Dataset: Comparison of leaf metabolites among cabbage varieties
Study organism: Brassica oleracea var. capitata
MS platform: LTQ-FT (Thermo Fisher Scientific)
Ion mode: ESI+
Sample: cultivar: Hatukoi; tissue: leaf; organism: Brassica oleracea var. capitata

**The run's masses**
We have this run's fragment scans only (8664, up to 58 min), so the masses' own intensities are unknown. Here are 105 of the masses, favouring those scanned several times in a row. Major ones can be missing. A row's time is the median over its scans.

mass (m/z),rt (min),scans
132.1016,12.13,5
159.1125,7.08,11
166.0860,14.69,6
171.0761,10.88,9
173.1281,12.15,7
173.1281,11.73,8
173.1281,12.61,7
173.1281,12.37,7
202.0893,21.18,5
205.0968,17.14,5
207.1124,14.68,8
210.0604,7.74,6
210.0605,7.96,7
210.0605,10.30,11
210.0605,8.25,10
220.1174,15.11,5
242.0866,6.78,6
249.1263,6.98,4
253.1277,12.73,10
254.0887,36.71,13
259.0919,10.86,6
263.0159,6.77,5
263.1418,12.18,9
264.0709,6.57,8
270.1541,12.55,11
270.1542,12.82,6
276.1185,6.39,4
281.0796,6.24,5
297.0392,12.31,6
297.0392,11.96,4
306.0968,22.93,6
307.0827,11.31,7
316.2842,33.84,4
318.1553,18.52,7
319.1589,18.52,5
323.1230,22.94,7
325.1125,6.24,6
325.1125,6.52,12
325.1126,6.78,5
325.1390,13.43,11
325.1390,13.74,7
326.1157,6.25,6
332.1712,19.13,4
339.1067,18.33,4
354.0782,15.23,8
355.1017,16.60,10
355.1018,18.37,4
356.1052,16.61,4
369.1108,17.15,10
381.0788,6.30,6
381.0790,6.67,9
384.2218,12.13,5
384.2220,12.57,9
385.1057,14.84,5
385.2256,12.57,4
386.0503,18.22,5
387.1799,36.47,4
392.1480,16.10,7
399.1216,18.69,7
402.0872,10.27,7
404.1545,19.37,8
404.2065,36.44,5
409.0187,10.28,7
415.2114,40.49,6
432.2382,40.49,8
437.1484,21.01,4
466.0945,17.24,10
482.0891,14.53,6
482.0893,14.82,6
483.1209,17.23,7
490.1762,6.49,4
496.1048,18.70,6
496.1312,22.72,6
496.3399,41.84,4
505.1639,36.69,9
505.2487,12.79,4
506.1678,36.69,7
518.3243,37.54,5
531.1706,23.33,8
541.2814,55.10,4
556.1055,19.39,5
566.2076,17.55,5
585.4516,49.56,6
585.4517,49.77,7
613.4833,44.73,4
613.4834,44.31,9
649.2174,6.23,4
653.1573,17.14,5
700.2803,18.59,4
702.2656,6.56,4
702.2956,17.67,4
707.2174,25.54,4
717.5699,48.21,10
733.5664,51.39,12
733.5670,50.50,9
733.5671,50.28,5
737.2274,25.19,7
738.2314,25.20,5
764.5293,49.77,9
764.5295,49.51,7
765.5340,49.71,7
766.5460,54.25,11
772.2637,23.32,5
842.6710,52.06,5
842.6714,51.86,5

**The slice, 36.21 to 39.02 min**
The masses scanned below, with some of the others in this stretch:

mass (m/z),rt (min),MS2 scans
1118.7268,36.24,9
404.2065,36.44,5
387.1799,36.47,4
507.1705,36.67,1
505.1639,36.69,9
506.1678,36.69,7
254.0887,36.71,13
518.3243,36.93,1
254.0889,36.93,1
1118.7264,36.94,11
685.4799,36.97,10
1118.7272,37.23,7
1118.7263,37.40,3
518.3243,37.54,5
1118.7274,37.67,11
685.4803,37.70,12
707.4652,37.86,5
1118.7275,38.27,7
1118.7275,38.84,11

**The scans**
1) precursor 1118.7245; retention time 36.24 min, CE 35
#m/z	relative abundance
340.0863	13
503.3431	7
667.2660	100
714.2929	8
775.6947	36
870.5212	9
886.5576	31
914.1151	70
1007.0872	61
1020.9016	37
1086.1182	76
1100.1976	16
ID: Tentative composition C60H96N9O11+. This ion alone may not settle the call. Much of the strong signal is not assigned to this ion.

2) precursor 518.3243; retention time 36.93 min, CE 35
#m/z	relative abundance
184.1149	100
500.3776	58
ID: Tentative composition C26H49NO7P+. This scan alone may not settle the call. Much of the strong signal is not assigned to this ion.

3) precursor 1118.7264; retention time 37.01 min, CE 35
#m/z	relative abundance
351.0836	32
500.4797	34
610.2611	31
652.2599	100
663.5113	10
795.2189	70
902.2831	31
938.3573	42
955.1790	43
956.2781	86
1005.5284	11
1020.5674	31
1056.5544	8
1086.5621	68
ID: Tentative composition C60H96N9O11+. This ion alone may not settle the call. Much of the strong signal is not assigned to this ion.

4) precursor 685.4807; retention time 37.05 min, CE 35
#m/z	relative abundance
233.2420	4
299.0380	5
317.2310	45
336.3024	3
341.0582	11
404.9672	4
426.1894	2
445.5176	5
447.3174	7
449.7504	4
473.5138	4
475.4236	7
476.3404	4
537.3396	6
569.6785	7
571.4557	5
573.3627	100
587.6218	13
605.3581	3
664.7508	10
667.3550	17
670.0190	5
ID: Tentative composition C38H70O8P+. This scan alone may not settle the call. Much of the strong signal is not assigned to this ion.

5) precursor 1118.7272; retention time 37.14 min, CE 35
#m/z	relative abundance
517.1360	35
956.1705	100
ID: Tentative composition C60H96N9O11+. This ion alone may not settle the call. Much of the strong signal is not assigned to this ion.

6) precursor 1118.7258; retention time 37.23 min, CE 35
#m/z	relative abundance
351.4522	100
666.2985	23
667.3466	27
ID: Tentative composition C60H96N9O11+. This ion alone may not settle the call. Much of the strong signal is not assigned to this ion.

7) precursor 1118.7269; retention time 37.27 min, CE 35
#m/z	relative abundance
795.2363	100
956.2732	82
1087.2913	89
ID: Tentative composition C60H96N9O11+. This ion alone may not settle the call. Much of the strong signal is not assigned to this ion.

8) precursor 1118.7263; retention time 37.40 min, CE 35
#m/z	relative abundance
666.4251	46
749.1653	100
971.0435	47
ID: Tentative composition C60H96N9O11+. This ion alone may not settle the call. Much of the strong signal is not assigned to this ion.

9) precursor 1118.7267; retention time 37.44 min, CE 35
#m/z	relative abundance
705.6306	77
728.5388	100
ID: Tentative composition C60H96N9O11+. This ion alone may not settle the call.

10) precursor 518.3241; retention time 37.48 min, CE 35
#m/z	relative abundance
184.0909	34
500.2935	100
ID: Tentative composition C26H49NO7P+. This scan alone may not settle the call.

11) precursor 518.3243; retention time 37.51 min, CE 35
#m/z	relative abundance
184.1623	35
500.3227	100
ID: Tentative composition C26H49NO7P+. This scan alone may not settle the call. Much of the strong signal is not assigned to this ion.

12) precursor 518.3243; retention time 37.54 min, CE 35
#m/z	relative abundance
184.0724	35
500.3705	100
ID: Tentative composition C26H49NO7P+. This scan alone may not settle the call. Much of the strong signal is not assigned to this ion.

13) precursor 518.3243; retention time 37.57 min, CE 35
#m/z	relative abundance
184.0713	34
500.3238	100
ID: Tentative composition C26H49NO7P+. This scan alone may not settle the call. Much of the strong signal is not assigned to this ion.

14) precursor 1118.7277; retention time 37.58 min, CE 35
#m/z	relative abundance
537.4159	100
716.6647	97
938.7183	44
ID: Tentative composition C60H96N9O11+. This ion alone may not settle the call.

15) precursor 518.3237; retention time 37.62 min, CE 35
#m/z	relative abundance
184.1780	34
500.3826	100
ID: The ion is C26H49NO7P+. This scan alone may not settle the call. Much of the strong signal is not assigned to this ion.

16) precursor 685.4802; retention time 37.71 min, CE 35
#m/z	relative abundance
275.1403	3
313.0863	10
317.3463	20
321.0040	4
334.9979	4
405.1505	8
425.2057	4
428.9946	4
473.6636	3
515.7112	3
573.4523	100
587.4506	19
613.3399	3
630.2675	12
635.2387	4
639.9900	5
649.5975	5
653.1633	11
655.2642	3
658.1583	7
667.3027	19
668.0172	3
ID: A weak lead: PA 35:3, C38H69O8P, [M+H]+. This scan alone may not settle the call.
Fragment ions: 573.4523 C36H61O5+

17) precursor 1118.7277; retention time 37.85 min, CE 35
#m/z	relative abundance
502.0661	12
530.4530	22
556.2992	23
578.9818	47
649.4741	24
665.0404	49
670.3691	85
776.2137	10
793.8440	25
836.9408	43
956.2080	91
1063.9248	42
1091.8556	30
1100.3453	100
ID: Tentative composition C60H96N9O11+. This ion alone may not settle the call. Much of the strong signal is not assigned to this ion.

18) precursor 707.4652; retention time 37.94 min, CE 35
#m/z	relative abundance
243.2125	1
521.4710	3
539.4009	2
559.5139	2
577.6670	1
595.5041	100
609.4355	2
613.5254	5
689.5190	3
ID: Tentative composition C40H68O8P+. This scan alone may not settle the call. Much of the strong signal is not assigned to this ion.

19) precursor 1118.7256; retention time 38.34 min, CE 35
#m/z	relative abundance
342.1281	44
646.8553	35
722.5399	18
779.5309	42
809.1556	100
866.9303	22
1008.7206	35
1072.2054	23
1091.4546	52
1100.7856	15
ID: Tentative composition C60H96N9O11+. This ion alone may not settle the call. Much of the strong signal is not assigned to this ion.

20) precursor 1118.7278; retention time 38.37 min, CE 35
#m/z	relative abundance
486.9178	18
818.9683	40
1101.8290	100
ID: Tentative composition C60H96N9O11+. This ion alone may not settle the call. Much of the strong signal is not assigned to this ion.

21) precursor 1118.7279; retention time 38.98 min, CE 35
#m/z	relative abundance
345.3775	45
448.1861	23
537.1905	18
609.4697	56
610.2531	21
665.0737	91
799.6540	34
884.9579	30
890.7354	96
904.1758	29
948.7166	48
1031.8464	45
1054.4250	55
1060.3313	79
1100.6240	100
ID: Tentative composition C60H96N9O11+. This ion alone may not settle the call. Much of the strong signal is not assigned to this ion.

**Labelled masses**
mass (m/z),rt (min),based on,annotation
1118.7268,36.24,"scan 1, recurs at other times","tentatively C60H96N9O11+ (the spectrum may be mixed) (perhaps background, or a peak's tail)"
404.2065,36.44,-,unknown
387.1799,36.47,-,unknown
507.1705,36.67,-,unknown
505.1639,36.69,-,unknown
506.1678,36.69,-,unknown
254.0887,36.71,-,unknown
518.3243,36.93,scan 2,tentatively C26H49NO7P+ (the spectrum may be mixed)
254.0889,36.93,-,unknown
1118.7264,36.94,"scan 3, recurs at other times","tentatively C60H96N9O11+ (the spectrum may be mixed) (perhaps background, or a peak's tail)"
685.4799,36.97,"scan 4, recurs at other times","tentatively C38H70O8P+ (the spectrum may be mixed) (perhaps background, or a peak's tail)"
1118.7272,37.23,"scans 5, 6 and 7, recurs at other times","tentatively C60H96N9O11+ (the spectrum may be mixed) (perhaps background, or a peak's tail)"
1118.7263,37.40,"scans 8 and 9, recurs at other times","tentatively C60H96N9O11+ (the spectrum may be mixed) (perhaps background, or a peak's tail)"
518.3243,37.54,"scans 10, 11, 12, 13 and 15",tentatively C26H49NO7P+
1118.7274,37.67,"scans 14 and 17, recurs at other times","tentatively C60H96N9O11+ (perhaps background, or a peak's tail)"
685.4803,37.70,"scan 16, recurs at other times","tentatively PA 35:3, C38H69O8P [M+H]+ (perhaps background, or a peak's tail)"
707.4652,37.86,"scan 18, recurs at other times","tentatively C40H68O8P+ (the spectrum may be mixed) (perhaps background, or a peak's tail)"
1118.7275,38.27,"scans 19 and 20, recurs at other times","tentatively C60H96N9O11+ (the spectrum may be mixed) (perhaps background, or a peak's tail)"
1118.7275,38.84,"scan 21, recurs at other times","tentatively C60H96N9O11+ (the spectrum may be mixed) (perhaps background, or a peak's tail)"